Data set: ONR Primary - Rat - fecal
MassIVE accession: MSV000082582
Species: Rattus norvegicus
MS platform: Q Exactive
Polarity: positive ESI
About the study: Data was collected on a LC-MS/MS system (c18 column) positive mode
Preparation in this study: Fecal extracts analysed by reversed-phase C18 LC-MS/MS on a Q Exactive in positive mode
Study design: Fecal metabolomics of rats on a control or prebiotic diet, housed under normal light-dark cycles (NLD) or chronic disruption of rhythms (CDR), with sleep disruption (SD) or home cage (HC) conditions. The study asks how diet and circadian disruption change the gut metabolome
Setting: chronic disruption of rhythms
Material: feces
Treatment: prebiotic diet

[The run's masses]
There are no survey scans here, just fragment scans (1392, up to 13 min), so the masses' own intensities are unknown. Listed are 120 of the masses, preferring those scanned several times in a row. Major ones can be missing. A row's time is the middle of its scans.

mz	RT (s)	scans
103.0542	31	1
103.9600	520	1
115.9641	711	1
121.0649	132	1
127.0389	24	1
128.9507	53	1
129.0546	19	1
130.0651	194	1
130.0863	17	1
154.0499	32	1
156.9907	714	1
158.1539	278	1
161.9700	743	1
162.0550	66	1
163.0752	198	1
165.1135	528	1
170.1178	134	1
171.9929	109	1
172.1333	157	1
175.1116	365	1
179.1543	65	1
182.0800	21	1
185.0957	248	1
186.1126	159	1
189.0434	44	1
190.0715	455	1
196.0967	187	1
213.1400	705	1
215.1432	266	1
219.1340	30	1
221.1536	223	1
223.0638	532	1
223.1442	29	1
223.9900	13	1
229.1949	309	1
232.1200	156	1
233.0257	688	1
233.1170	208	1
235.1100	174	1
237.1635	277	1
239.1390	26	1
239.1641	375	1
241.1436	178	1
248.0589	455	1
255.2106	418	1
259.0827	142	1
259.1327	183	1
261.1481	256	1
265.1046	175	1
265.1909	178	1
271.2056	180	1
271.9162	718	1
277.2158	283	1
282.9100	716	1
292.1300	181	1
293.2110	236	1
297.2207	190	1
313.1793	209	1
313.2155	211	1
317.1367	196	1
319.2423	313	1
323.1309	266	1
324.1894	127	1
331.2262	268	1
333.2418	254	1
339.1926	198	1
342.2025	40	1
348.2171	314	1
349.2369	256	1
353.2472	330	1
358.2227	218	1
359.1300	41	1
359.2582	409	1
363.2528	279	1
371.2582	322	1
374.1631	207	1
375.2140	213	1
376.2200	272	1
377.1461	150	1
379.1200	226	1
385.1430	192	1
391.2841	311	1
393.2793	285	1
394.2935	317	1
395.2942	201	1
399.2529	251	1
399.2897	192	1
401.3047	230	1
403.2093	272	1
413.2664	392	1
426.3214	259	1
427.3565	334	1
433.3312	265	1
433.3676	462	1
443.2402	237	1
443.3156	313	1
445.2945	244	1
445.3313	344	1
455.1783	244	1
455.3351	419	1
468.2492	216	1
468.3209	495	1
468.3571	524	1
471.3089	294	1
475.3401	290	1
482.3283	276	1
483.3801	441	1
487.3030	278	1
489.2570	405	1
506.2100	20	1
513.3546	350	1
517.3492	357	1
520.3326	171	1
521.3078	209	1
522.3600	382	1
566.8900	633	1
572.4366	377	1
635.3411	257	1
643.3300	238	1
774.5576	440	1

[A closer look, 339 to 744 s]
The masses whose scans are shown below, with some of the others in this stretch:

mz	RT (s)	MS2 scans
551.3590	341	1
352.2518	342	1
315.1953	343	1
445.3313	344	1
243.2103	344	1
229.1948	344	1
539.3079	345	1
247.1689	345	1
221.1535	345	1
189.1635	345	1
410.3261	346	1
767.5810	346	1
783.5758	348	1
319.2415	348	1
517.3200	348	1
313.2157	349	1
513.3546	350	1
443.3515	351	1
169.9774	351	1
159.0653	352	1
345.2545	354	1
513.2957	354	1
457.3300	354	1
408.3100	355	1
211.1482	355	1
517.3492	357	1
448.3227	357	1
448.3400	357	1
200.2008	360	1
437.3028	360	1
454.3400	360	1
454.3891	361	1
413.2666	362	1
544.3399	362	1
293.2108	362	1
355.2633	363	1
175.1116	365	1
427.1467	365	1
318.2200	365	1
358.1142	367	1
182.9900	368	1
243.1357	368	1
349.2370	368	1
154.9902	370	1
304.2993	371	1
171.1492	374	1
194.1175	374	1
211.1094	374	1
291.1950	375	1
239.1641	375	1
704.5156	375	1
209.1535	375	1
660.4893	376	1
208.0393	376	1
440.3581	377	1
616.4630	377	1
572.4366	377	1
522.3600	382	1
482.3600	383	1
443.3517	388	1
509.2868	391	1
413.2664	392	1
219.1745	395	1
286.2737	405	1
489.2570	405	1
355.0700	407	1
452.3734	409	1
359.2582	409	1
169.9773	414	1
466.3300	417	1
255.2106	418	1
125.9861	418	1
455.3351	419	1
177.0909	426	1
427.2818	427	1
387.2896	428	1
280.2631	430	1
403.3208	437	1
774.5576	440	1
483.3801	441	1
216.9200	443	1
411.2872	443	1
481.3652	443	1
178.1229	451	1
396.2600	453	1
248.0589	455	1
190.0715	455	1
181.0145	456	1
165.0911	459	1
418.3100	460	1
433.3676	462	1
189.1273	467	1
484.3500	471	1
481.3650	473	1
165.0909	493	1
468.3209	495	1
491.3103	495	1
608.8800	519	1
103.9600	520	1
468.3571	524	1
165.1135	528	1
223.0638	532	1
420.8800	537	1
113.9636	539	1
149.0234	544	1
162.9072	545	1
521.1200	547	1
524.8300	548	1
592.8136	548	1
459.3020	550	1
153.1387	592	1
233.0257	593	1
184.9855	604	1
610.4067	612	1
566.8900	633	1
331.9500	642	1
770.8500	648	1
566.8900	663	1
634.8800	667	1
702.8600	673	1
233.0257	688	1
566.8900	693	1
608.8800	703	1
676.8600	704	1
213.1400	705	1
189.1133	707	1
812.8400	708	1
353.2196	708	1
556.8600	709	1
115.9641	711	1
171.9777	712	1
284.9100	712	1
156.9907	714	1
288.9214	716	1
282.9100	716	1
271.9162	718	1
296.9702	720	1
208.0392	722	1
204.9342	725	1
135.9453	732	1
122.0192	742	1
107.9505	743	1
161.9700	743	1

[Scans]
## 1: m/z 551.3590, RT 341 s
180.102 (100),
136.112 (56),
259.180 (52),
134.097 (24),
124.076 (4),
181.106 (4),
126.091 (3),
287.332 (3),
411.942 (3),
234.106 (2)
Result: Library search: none. Formula candidates: C32H47N4O4+ 0.16. Fragments with one fitting formula: 136.112 C9H14N+, 134.097 C9H12N+.

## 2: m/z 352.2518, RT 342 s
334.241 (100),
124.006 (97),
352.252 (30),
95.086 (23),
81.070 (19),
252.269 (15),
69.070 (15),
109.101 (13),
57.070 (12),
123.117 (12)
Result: Likely formula C17H37NO4S ([M+H]+, ion C17H38NO4S+). (p = 0.97). Class: Organic sulfonic acids and derivatives.
Peak formulas, by exact mass:
- 57.070 C4H9+
- 69.070 C5H9+
- 81.070 C6H9+
- 95.086 C7H11+
- 109.101 C8H13+
- 123.117 C9H15+
- 124.006 C2H6NO3S+
- 252.269 C17H34N+
- 334.241 C17H36NO3S+
- 352.252 C17H38NO4S+ precursor

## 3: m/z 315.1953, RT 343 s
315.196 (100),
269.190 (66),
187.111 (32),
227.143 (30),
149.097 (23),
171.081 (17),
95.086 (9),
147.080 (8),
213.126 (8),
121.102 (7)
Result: Likely formula C20H26O3 ([M+H]+, ion C20H27O3+). (p = 0.94). Class: Prenol lipids.
Peak formulas, by exact mass:
- 95.086 C7H11+
- 121.102 C9H13+
- 147.080 C10H11O+
- 149.097 C10H13O+
- 171.081 C12H11O+
- 187.111 C13H15O+
- 227.143 C16H19O+
- 269.190 C19H25O+
- 315.196 C20H27O3+ precursor

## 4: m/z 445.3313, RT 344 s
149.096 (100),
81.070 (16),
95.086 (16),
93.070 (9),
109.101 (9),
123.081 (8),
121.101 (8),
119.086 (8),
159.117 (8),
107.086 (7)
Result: The ion is C28H45O4+. (p = 0.92).
Peak formulas, by exact mass:
- 81.070 C6H9+
- 93.070 C7H9+
- 95.086 C7H11+
- 107.086 C8H11+
- 109.101 C8H13+
- 119.086 C9H11+
- 121.101 C9H13+
- 123.081 C8H11O+
- 149.096 C10H13O+
- 159.117 C12H15+

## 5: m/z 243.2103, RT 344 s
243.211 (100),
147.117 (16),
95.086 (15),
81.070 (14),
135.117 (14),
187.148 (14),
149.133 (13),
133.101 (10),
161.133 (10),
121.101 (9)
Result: The ion is C18H27+. (p = 1.00).
Peak formulas, by exact mass:
- 81.070 C6H9+
- 95.086 C7H11+
- 121.101 C9H13+
- 133.101 C10H13+
- 135.117 C10H15+
- 147.117 C11H15+
- 149.133 C11H17+
- 161.133 C12H17+
- 187.148 C14H19+
- 243.211 C18H27+ precursor

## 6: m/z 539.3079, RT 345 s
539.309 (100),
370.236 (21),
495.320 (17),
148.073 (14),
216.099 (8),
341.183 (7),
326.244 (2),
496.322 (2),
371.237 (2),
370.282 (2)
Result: Likely formula C29H44N2O6 ([M+Na]+, ion C29H44N2NaO6+). (p = 0.77).
Peak formulas, by exact mass:
- 148.073 C7H11NNaO+
- 216.099 C11H15NNaO2+
- 341.183 C18H26N2NaO3+
- 370.236 C21H33NNaO3+
- 495.320 C28H44N2NaO4+
- 539.309 C29H44N2NaO6+ precursor

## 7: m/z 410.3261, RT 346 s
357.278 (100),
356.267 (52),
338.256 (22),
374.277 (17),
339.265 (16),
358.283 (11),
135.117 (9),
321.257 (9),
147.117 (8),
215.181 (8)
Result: [M+NH4]+ of C24H40O4; probably Deoxycholic acid, CC(CCC(=O)O)C1CCC2C3CCC4CC(O)CCC4(C)C3CC(O)C12C or a near isomer.

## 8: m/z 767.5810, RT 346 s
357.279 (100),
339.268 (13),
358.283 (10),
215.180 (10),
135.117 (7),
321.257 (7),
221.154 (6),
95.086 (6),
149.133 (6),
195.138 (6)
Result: [M+H]+ of C48H78O7; a weak lead is CC(CCC(=O)OC1CCC2(C)C(CCC3C2CC(O)C2(C)C(C(C)CCC(=O)O)CCC32)C1)C1CCC2C3CCC4CC(O)CCC4(C)C3CC(O)C12C or something close to it. (p = 0.51). Class: Steroids and steroid derivatives.
Peak formulas, by exact mass:
- 95.086 C7H11+
- 135.117 C10H15+
- 149.133 C11H17+
- 195.138 C12H19O2+
- 215.180 C16H23+
- 221.154 C14H21O2+
- 321.257 C24H33+
- 339.268 C24H35O+
- 357.279 C24H37O2+

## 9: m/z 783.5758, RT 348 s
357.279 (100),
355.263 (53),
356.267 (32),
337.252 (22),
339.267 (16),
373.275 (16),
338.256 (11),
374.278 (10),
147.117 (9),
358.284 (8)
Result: [M+H]+ of C48H78O8; a weak lead is CC(CCC(=O)O)C1CCC2C3C(O)CC4CC(OC(=O)CCC(C)C5CCC6C7C(O)CC8CC(O)CCC8(C)C7CC(O)C56C)CCC4(C)C3CCC12C or something close to it. (p = 0.51).
Peak formulas, by exact mass:
- 147.117 C11H15+
- 337.252 C24H33O+
- 355.263 C24H35O2+
- 357.279 C24H37O2+
- 373.275 C24H37O3+
Ranked candidates for C48H78O8 [M+H]+:
- CC(CCC(=O)O)C1CCC2C3C(O)CC4CC(OC(=O)CCC(C)C5CCC6C7C(O)CC8CC(O)CCC8(C)C7CC(O)C56C)CCC4(C)C3CCC12C, p=0.38
- CC(CCC(=O)OC1CCC2(C)C(C1)CC(O)C1C2CC(O)C2(C)C(C(C)CCC(=O)O)CCC12)C1CCC2C3CCC4CC(O)CCC4(C)C3CC(O)C12C, p=0.10
- CC(CCC(=O)OC1CCC2(C)C(C1)CC(O)C1C2CC(O)C2(C)C(C(C)CCC(=O)O)CCC12)C1CCC2C3C(O)CC4CC(O)CCC4(C)C3CCC12C, p=0.07
- other, p=0.45

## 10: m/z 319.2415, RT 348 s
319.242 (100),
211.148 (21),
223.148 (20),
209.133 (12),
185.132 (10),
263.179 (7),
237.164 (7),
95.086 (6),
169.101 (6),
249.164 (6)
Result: Tentative composition C24H31+. (p = 0.72).
Peak formulas, by exact mass:
- 95.086 C7H11+
- 169.101 C13H13+
- 185.132 C14H17+
- 209.133 C16H17+
- 211.148 C16H19+
- 223.148 C17H19+
- 237.164 C18H21+
- 249.164 C19H21+
- 263.179 C20H23+
- 319.242 C24H31+ precursor

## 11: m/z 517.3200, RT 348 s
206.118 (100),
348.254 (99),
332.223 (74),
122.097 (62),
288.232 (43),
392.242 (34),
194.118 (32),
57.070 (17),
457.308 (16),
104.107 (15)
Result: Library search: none. Formula: undetermined. Fragments with one fitting formula: 122.097 C8H12N+, 104.107 C5H14NO+, 57.070 C4H9+.

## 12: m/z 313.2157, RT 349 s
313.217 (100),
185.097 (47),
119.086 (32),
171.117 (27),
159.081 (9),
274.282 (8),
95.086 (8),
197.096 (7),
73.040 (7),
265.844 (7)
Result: Tentative composition C21H29O2+. (p = 0.83).
Peak formulas, by exact mass:
- 95.086 C7H11+
- 119.086 C9H11+
- 159.081 C11H11O+
- 171.117 C13H15+
- 185.097 C13H13O+
- 197.096 C14H13O+
- 313.217 C21H29O2+ precursor
Ranked candidates for C21H28O2 [M+H]+:
- CC1=CC2(C)C(=CC1=O)C=CC1C2CCC2(C)C1CCC2(C)O, p=0.12
- COC1=CC2=CCC3C(=CCC4(C)C(=O)C(C)CC34)C2(C)CC1, p=0.05
- COc1ccc2c(c1)C=C(C)C1C2CCC2(C)C(OC)CCC12, p=0.03
- other, p=0.80

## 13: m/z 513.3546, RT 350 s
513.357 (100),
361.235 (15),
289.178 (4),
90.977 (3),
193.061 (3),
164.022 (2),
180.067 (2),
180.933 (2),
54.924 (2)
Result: Likely formula C30H50O5 ([M+Na]+, ion C30H50NaO5+). (p = 0.70).
Peak formulas, by exact mass:
- 289.178 C16H26NaO3+
- 361.235 C20H34NaO4+
- 513.357 C30H50NaO5+ precursor

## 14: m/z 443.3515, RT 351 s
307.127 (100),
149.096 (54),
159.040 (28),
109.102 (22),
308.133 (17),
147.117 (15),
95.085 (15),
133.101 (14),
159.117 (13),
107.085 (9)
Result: The ion is C29H47O3+. This scan alone may not settle the call.

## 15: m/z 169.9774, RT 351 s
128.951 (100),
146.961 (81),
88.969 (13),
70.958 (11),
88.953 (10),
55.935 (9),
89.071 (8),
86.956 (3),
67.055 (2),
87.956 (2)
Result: Reads as inorganic or metal-containing ion. (p = 0.80)

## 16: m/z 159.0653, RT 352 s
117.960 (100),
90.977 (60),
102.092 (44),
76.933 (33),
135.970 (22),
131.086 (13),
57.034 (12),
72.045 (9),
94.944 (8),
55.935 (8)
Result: Reads as inorganic or metal-containing ion. This scan alone may not settle the call. (p = 0.78)

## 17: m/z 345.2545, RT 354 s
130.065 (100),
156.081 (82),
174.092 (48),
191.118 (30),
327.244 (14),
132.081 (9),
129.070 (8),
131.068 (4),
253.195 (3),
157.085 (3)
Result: Likely formula C21H32N2O2 ([M+H]+, ion C21H33N2O2+). (p = 0.98). Class: Indoles and derivatives.
Peak formulas, by exact mass:
- 129.070 C10H9+
- 130.065 C9H8N+
- 132.081 C9H10N+
- 156.081 C11H10N+
- 174.092 C11H12NO+
- 191.118 C11H15N2O+
- 327.244 C21H31N2O+
Ranked candidates for C21H32N2O2 [M+H]+:
- CCCCCCCCCC(=O)NC(CO)Cc1c[nH]c2ccccc12 (in silico), p=0.21
- other, p=0.79

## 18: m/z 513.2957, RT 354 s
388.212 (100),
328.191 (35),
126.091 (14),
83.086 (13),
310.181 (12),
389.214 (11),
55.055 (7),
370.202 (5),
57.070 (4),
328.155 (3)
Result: Likely formula C29H40N2O6 ([M+H]+, ion C29H41N2O6+). (p = 0.82).
Peak formulas, by exact mass:
- 55.055 C4H7+
- 57.070 C4H9+
- 83.086 C6H11+
- 126.091 C7H12NO+
- 310.181 C20H24NO2+
- 328.191 C20H26NO3+
- 370.202 C22H28NO4+
- 388.212 C22H30NO5+

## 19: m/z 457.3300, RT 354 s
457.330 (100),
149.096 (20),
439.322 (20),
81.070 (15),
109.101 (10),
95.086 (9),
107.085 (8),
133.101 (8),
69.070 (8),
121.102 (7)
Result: Tentative composition C29H45O4+. (p = 0.50).
Peak formulas, by exact mass:
- 69.070 C5H9+
- 81.070 C6H9+
- 95.086 C7H11+
- 107.085 C8H11+
- 109.101 C8H13+
- 121.102 C9H13+
- 133.101 C10H13+
- 149.096 C10H13O+
- 439.322 C29H43O3+
- 457.330 C29H45O4+ precursor

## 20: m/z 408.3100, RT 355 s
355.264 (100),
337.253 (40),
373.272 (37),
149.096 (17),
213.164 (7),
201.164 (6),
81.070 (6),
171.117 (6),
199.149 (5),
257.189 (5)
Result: Likely formula C24H38O4 ([M+NH4]+, ion C24H42NO4+). (p = 0.94). Class: Steroids and steroid derivatives.
Peak formulas, by exact mass:
- 81.070 C6H9+
- 149.096 C10H13O+
- 171.117 C13H15+
- 199.149 C15H19+
- 201.164 C15H21+
- 213.164 C16H21+
- 337.253 C24H33O+
- 355.264 C24H35O2+
Ranked candidates for C24H38O4 [M+NH4]+:
- 12alpha-hydroxy-3-oxo-5beta-cholan-24-oate, CC(CCC(=O)O)C1CCC2C3CCC4CC(=O)CCC4(C)C3CC(O)C12C, p=0.28
- 7alpha-hydroxy-3-oxo-5beta-cholan-24-oate, CC(CCC(=O)O)C1CCC2C3C(O)CC4CC(=O)CCC4(C)C3CCC12C, p=0.21
- CC(CCC(=O)O)C1CCC2C3CC(=O)C4CC(O)CCC4(C)C3CCC12C, p=0.03
- other, p=0.48

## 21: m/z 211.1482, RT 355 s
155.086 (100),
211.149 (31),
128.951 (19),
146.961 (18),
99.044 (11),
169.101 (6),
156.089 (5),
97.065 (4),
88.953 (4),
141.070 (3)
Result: The ion is C16H19+. This scan alone may not settle the call. (p = 0.96).
Peak formulas, by exact mass:
- 155.086 C12H11+
- 169.101 C13H13+
- 211.149 C16H19+ precursor

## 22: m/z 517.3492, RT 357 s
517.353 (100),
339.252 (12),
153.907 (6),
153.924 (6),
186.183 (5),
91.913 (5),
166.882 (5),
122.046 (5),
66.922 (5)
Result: Tentative composition C29H50NaO6+. This scan alone may not settle the call.

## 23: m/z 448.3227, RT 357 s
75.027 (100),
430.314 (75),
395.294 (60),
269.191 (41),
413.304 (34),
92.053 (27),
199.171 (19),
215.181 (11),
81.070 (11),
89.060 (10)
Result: Tentative composition C27H46NO2S+. Another ion of the same compound would help confirm this. (p = 0.64).
Peak formulas, by exact mass:
- 75.027 C3H7S+
- 81.070 C6H9+
- 92.053 C3H10NS+
- 215.181 C16H23+
- 269.191 C19H25O+
- 430.314 C27H44NOS+

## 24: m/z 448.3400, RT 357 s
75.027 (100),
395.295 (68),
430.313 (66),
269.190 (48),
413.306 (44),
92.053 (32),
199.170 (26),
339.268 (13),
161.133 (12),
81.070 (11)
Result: Tentative composition C27H46NO4+. This scan alone may not settle the call. Some main peaks are unassigned, so the spectrum may be mixed.

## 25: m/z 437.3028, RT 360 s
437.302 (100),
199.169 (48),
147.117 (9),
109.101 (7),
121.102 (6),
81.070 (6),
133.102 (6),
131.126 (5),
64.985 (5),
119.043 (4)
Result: Tentative composition C27H42NaO3+. This scan alone may not settle the call. (p = 0.73).
Peak formulas, by exact mass:
- 81.070 C6H9+
- 109.101 C8H13+
- 121.102 C9H13+
- 133.102 C10H13+
- 147.117 C11H15+
- 199.169 C12H23O2+
- 437.302 C27H42NaO3+ precursor
Ranked candidates for C27H42O3 [M+Na]+:
- delta7-Dafachronic acid, CC(CCCC(C)C1CCC2C3=CCC4CC(=O)CCC4(C)C3CCC21C)C(=O)O, p=0.04
- Delta4-dafachronate, CC(CCCC(C)C1CCC2C3CCC4=CC(=O)CCC4(C)C3CCC12C)C(=O)O, p=0.04
- 20S-Hydroxycholest-4-en-3,16-dione, CC(C)CCCC(C)(O)C1C(=O)CC2C3CCC4=CC(=O)CCC4(C)C3CCC21C, p=0.03
- other, p=0.89

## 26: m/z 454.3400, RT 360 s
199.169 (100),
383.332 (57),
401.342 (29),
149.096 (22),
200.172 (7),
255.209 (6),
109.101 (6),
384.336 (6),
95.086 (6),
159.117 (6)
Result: Tentative composition C30H45O3+. What was isolated is the M+1 isotope of that ion. (p = 0.50)

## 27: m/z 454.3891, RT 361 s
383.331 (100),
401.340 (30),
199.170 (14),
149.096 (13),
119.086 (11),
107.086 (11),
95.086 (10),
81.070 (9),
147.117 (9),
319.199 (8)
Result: [M+NH4]+ of C27H48O4; a weak lead is 5beta-cholestane-3alpha,7alpha,12alpha,26-tetrol, CC(CO)CCCC(C)C1CCC2C3C(O)CC4CC(O)CCC4(C)C3CC(O)C12C or something close to it. (p = 0.59). Class: Steroids and steroid derivatives.
Peak formulas, by exact mass:
- 81.070 C6H9+
- 95.086 C7H11+
- 107.086 C8H11+
- 119.086 C9H11+
- 147.117 C11H15+
- 149.096 C10H13O+
- 199.170 C12H23O2+
- 383.331 C27H43O+
Ranked candidates for C27H48O4 [M+NH4]+:
- 5beta-cholestane-3alpha,7alpha,12alpha,26-tetrol, CC(CO)CCCC(C)C1CCC2C3C(O)CC4CC(O)CCC4(C)C3CC(O)C12C, p=0.15
- 5beta-Cholestane-3alpha,7alpha,12alpha,23-tetrol, CC(C)CC(O)CC(C)C1CCC2C3C(O)CC4CC(O)CCC4(C)C3CC(O)C12C, p=0.06
- 5beta-cholestane-3alpha,7alpha,12alpha,24-tetrol, CC(C)C(O)CCC(C)C1CCC2C3C(O)CC4CC(O)CCC4(C)C3CC(O)C12C, p=0.05
- CCC1C(O)C2C(CC(O)C3(C)C(C(C)CC(C)CO)CCC23)C2(C)CCC(O)CC12, p=0.04
- Cholestane-3,7,12,25-tetrol, CC(CCCC(C)(C)O)C1CCC2C3C(O)CC4CC(O)CCC4(C)C3CC(O)C12C, p=0.03
- other, p=0.67

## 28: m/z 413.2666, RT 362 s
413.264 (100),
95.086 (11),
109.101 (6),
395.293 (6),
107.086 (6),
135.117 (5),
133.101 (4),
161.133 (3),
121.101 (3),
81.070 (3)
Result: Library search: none. Formula: undetermined. Fragments with one fitting formula: 161.133 C12H17+, 135.117 C10H15+, 133.101 C10H13+, 121.101 C9H13+, 109.101 C8H13+, 107.086 C8H11+, 95.086 C7H11+, 81.070 C6H9+.

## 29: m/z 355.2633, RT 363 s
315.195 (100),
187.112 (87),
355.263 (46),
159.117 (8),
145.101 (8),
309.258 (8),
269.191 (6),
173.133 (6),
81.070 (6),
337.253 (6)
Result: The ion is C24H35O2+. This scan alone may not settle the call.

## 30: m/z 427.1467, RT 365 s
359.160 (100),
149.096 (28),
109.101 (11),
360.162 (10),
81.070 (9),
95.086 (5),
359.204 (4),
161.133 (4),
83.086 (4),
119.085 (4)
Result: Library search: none. Formula: undetermined. Fragments with one fitting formula: 149.096 C10H13O+, 109.101 C8H13+, 81.070 C6H9+.

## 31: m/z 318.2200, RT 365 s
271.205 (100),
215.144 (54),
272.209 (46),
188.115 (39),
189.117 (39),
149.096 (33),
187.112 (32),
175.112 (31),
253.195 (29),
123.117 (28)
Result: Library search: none. Formula: undetermined. Fragments with one fitting formula: 123.117 C9H15+.

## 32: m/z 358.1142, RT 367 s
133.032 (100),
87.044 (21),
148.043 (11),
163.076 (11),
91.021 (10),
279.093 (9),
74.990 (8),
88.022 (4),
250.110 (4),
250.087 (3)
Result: Tentative composition C16H24NO4S2+. (p = 0.54).
Peak formulas, by exact mass:
- 74.990 C2H3OS+
- 87.044 C4H7O2+
- 88.022 C3H6NS+
- 91.021 C3H7OS+
- 133.032 C5H9O2S+
- 148.043 C5H10NO2S+
- 163.076 C10H11O2+

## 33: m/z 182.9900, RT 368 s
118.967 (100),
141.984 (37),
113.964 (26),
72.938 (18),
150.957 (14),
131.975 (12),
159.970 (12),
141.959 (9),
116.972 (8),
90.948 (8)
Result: Reads as inorganic or metal-containing ion. (p = 0.80)

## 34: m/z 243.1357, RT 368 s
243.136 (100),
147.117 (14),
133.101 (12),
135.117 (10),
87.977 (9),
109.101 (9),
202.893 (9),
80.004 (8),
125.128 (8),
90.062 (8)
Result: Likely formula C14H20O2 ([M+Na]+, ion C14H20NaO2+). Another ion of the same compound would help confirm this. (p = 0.72).
Peak formulas, by exact mass:
- 109.101 C8H13+
- 133.101 C10H13+
- 135.117 C10H15+
- 147.117 C11H15+
- 243.136 C14H20NaO2+ precursor

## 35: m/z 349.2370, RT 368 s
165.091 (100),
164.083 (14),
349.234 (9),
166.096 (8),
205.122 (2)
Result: [M+H]+ of C21H32O4; best candidate, uncertain: 7'-Carboxy-alpha-chromanol, Cc1c(C)c2c(c(C)c1O)CCC(C)(CCCC(C)CCC(=O)O)O2. (p = 0.69).
Peak formulas, by exact mass:
- 164.083 C10H12O2+•
- 165.091 C10H13O2+
- 349.234 C21H33O4+ precursor
Ranked candidates for C21H32O4 [M+H]+:
- 7'-Carboxy-alpha-chromanol, Cc1c(C)c2c(c(C)c1O)CCC(C)(CCCC(C)CCC(=O)O)O2, p=0.69
- other, p=0.31

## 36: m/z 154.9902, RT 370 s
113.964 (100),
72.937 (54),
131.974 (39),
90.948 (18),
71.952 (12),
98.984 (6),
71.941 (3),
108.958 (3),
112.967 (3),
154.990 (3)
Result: Reads as inorganic or metal-containing ion. (p = 0.80)

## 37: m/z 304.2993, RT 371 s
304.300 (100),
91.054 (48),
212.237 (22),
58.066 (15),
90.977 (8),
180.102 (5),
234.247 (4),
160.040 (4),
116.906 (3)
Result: [M]+ of C21H38N; probably Benzododecinium, CCCCCCCCCCCC[N+](C)(C)Cc1ccccc1 or a near isomer. (p = 0.80). Class: Benzene and substituted derivatives.
Peak formulas, by exact mass:
- 58.066 C3H8N+
- 91.054 C7H7+
- 212.237 C14H30N+
- 304.300 C21H38N+ precursor

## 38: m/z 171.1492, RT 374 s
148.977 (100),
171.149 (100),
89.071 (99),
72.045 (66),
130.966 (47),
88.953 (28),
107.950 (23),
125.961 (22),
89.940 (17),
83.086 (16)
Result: Tentative composition C9H19N2O+.

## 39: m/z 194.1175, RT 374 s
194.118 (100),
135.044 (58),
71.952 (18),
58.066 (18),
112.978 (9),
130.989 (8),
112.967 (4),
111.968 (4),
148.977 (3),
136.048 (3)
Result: Likely formula C11H16NO2 ([M]+, ion C11H16NO2+). (p = 0.81).
Peak formulas, by exact mass:
- 58.066 C3H8N+
- 135.044 C8H7O2+
- 194.118 C11H16NO2+ precursor
Ranked candidates for C11H16NO2 [M]+:
- (4-carboxyphenyl)methyl-trimethylazanium, C[N+](C)(C)Cc1ccc(C(=O)O)cc1, p=0.48
- (3-carboxyphenyl)methyl-trimethylazanium, C[N+](C)(C)Cc1cccc(C(=O)O)c1, p=0.03
- other, p=0.49

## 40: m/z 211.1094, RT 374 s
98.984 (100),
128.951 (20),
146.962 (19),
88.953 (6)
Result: Likely formula C8H19O4P ([M+H]+, ion C8H20O4P+). (p = 0.97). Class: Organic phosphoric acids and derivatives.
Peak formulas, by exact mass:
- 98.984 H4O4P+
Ranked candidates for C8H19O4P [M+H]+:
- Di-n-butyl phosphate, CCCCOP(=O)(O)OCCCC, p=0.28
- Octyl dihydrogen phosphate, CCCCCCCCOP(=O)(O)O, p=0.03
- other, p=0.69

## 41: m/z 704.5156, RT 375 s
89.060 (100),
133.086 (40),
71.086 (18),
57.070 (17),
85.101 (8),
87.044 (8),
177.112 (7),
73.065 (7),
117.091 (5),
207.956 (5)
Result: [M+NH4]+ of C34H70O13; a weak lead is CCCCCCCCCCOCCOCCOCCOCCOCCOCCOCCOCCOCCOCCOCCOCCO or something close to it. (p = 0.57). Class: Organooxygen compounds.
Peak formulas, by exact mass:
- 57.070 C4H9+
- 71.086 C5H11+
- 73.065 C4H9O+
- 85.101 C6H13+
- 87.044 C4H7O2+
- 89.060 C4H9O2+
- 117.091 C6H13O2+
- 133.086 C6H13O3+
- 177.112 C8H17O4+

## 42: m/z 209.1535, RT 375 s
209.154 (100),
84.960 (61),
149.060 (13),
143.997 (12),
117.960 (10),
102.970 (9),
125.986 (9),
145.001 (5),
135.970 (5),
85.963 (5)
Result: The ion is C13H21O2+. This scan alone may not settle the call.

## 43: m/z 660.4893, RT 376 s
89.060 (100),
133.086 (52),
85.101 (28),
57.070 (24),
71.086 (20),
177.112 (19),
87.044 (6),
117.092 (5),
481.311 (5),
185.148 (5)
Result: [M+NH4]+ of C32H66O12; a weak lead is CCCCCCCCCCOCCOCCOCCOCCOCCOCCOCCOCCOCCOCCOCCO or something close to it. (p = 0.61). Class: Organooxygen compounds.
Peak formulas, by exact mass:
- 57.070 C4H9+
- 71.086 C5H11+
- 85.101 C6H13+
- 87.044 C4H7O2+
- 89.060 C4H9O2+
- 117.092 C6H13O2+
- 133.086 C6H13O3+
- 177.112 C8H17O4+

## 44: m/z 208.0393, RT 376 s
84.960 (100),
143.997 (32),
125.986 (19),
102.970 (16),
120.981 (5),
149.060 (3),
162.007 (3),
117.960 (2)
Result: Reads as calcium adduct ion (CaC7H10N3O2+). (p = 0.80)

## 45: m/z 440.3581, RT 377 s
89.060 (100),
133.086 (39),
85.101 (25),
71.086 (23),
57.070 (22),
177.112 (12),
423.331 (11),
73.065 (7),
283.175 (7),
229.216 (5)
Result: [M+NH4]+ of C22H46O7; a weak lead is CCCCCCCCCCOCCOCCOCCOCCOCCOCCO or something close to it. (p = 0.64). Class: Organooxygen compounds.
Peak formulas, by exact mass:
- 57.070 C4H9+
- 71.086 C5H11+
- 73.065 C4H9O+
- 85.101 C6H13+
- 89.060 C4H9O2+
- 133.086 C6H13O3+
- 177.112 C8H17O4+
- 229.216 C14H29O2+
- 283.175 C12H27O7+
- 423.331 C22H47O7+

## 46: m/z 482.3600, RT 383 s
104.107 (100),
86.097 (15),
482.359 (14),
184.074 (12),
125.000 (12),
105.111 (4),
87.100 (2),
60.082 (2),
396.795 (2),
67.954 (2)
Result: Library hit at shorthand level: LPC O-16:0 | C24H52NO6P | [M+H]+. (ether lysophosphatidylcholine).
Peak formulas, by exact mass:
- 60.082 C3H10N+
- 86.097 C5H12N+
- 104.107 C5H14NO+
- 125.000 C2H6O4P+
- 184.074 C5H15NO4P+
- 482.359 C24H53NO6P+ precursor

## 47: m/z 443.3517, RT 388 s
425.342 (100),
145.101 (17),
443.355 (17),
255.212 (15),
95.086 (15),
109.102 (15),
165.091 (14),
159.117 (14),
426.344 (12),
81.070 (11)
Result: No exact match. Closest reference: 7alpha-Hydroxycholesterol, CC(C)CCCC(C)C1CCC2C3C(O)C=C4CC(O)CCC4(C)C3CCC12C ([M+H-H2O]+ 385.3465), shifted by +58.0055 (+C2H2O2). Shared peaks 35, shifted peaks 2. Ion formula C29H47O3+. The link is tentative.
Peak formulas, by exact mass:
- 81.070 C6H9+
- 95.086 C7H11+
- 109.102 C8H13+
- 145.101 C11H13+
- 159.117 C12H15+
- 165.091 C10H13O2+
- 255.212 C19H27+
- 425.342 C29H45O2+
- 443.355 C29H47O3+ precursor

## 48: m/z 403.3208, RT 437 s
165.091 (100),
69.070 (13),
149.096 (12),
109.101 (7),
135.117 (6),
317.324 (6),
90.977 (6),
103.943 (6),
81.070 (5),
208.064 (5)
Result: Tentative composition C26H43O3+. (p = 0.84).
Peak formulas, by exact mass:
- 69.070 C5H9+
- 81.070 C6H9+
- 109.101 C8H13+
- 135.117 C10H15+
- 149.096 C10H13O+
- 165.091 C10H13O2+
Ranked candidates for C26H42O3 [M+H]+:
- Cc1c(C)c2c(c(C)c1OC(=O)C(C)(C)C)CCC(C)(CCCC(C)C(C)C)O2, p=0.10
- other, p=0.90

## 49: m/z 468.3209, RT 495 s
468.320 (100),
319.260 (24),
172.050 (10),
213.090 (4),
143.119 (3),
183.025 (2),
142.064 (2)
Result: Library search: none. Formula: undetermined. Fragments with one fitting formula: 172.050 C9H6N3O+, 143.119 C7H15N2O+.

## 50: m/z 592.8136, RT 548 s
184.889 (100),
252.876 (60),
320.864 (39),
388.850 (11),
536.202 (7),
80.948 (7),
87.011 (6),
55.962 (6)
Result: Reads as inorganic or metal-containing ion. (p = 0.80)

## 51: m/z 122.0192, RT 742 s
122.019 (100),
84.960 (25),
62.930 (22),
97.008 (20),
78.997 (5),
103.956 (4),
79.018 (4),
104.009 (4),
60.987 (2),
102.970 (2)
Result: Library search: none. Formula: undetermined. Neutral losses: H2O to 104.009.

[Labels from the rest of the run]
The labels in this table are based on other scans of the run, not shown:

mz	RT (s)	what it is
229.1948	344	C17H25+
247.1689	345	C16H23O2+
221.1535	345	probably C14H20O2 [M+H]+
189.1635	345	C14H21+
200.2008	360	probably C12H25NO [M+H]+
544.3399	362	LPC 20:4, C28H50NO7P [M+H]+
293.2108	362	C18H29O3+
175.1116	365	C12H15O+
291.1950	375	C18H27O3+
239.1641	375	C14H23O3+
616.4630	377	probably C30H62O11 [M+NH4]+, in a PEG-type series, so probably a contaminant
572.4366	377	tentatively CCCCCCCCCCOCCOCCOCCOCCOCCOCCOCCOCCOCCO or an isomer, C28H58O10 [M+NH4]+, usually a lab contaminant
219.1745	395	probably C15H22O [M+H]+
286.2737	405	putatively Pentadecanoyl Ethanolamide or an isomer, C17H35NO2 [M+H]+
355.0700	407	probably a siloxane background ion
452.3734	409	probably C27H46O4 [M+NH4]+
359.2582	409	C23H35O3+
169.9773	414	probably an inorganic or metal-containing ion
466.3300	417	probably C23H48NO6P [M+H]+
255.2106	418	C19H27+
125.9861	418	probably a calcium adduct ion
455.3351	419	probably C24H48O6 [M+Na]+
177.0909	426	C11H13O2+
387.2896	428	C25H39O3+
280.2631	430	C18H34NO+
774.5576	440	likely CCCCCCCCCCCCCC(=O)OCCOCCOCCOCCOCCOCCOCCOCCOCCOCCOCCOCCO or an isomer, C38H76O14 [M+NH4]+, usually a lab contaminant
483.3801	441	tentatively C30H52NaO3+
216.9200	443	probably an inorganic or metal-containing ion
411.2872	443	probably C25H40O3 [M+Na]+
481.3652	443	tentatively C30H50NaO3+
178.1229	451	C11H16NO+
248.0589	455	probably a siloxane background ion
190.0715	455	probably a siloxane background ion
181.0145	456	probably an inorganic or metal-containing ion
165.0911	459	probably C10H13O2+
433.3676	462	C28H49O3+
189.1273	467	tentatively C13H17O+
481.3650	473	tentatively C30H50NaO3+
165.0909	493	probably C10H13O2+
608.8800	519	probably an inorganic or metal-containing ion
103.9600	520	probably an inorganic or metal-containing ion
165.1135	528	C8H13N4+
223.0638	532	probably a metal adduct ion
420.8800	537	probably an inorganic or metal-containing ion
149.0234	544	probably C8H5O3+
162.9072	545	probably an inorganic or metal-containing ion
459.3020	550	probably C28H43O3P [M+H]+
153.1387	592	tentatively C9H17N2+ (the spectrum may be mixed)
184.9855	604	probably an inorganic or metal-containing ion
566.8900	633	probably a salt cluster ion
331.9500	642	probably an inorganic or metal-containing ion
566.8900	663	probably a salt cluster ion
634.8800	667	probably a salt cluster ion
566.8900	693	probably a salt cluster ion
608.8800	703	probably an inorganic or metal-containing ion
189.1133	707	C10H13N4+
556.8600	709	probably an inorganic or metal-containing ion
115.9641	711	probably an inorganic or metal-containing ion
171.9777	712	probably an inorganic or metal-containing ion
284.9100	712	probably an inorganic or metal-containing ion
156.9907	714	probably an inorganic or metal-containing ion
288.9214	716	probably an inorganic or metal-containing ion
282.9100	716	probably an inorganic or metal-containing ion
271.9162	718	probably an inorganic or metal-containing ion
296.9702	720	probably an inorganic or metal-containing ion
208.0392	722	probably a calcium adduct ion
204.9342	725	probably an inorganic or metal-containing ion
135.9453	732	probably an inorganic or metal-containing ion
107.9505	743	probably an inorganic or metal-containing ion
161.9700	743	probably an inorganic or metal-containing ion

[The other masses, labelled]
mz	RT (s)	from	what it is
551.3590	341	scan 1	unknown
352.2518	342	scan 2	probably C17H37NO4S [M+H]+
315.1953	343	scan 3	probably C20H26O3 [M+H]+
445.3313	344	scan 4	C28H45O4+
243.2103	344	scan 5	C18H27+
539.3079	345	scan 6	probably C29H44N2O6 [M+Na]+
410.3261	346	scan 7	likely Deoxycholic acid or an isomer, C24H40O4 [M+NH4]+
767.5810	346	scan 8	tentatively CC(CCC(=O)OC1CCC2(C)C(CCC3C2CC(O)C2(C)C(C(C)CCC(=O)O)CCC32)C1)C1CCC2C3CCC4CC(O)CCC4(C)C3CC(O)C12C or an isomer, C48H78O7 [M+H]+
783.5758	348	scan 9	tentatively CC(CCC(=O)O)C1CCC2C3C(O)CC4CC(OC(=O)CCC(C)C5CCC6C7C(O)CC8CC(O)CCC8(C)C7CC(O)C56C)CCC4(C)C3CCC12C or an isomer, C48H78O8 [M+H]+
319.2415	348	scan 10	tentatively C24H31+
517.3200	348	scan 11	unknown
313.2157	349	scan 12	tentatively C21H29O2+
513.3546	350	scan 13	probably C30H50O5 [M+Na]+
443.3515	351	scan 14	probably C29H47O3+
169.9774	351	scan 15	probably an inorganic or metal-containing ion
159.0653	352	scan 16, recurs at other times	probably an inorganic or metal-containing ion (perhaps background, or a peak's tail)
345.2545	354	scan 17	probably C21H32N2O2 [M+H]+
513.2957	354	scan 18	probably C29H40N2O6 [M+H]+
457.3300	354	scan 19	tentatively C29H45O4+
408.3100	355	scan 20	probably C24H38O4 [M+NH4]+
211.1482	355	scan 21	probably C16H19+
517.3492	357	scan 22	tentatively C29H50NaO6+
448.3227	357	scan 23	tentatively C27H46NO2S+
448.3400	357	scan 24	tentatively C27H46NO4+ (the spectrum may be mixed)
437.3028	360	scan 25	tentatively C27H42NaO3+
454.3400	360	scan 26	perhaps an isotope peak of C30H45O3+
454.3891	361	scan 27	tentatively 5beta-cholestane-3alpha,7alpha,12alpha,26-tetrol or an isomer, C27H48O4 [M+NH4]+
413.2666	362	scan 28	unknown
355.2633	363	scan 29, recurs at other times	probably C24H35O2+ (perhaps background, or a peak's tail)
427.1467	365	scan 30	unknown
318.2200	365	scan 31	unknown
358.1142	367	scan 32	tentatively C16H24NO4S2+
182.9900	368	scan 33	probably an inorganic or metal-containing ion
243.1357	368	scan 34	probably C14H20O2 [M+Na]+
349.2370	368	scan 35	tentatively 7'-Carboxy-alpha-chromanol, C21H32O4 [M+H]+
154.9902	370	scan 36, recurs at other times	probably an inorganic or metal-containing ion (perhaps background, or a peak's tail)
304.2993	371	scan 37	likely Benzododecinium or an isomer, C21H38N [M]+, usually a lab contaminant
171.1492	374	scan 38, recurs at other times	tentatively C9H19N2O+ (perhaps background, or a peak's tail)
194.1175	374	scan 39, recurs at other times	probably C11H16NO2 [M]+ (perhaps background, or a peak's tail)
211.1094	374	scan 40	probably C8H19O4P [M+H]+
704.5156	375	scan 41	tentatively CCCCCCCCCCOCCOCCOCCOCCOCCOCCOCCOCCOCCOCCOCCOCCO or an isomer, C34H70O13 [M+NH4]+, usually a lab contaminant
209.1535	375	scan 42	probably C13H21O2+
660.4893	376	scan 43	tentatively CCCCCCCCCCOCCOCCOCCOCCOCCOCCOCCOCCOCCOCCOCCO or an isomer, C32H66O12 [M+NH4]+, usually a lab contaminant
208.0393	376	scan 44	probably a calcium adduct ion
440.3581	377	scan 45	tentatively CCCCCCCCCCOCCOCCOCCOCCOCCOCCO or an isomer, C22H46O7 [M+NH4]+, usually a lab contaminant
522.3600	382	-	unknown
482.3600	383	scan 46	putatively LPC O-16:0, C24H52NO6P [M+H]+
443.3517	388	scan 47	C29H47O3+
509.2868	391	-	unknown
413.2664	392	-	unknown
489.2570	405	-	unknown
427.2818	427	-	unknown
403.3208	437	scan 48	tentatively C26H43O3+
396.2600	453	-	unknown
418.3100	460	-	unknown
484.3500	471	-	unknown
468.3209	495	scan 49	unknown
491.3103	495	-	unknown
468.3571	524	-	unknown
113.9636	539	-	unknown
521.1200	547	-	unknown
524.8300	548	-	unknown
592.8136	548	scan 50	probably an inorganic or metal-containing ion
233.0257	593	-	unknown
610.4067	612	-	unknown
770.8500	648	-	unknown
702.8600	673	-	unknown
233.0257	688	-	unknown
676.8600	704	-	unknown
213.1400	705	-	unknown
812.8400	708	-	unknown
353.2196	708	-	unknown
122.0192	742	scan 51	unknown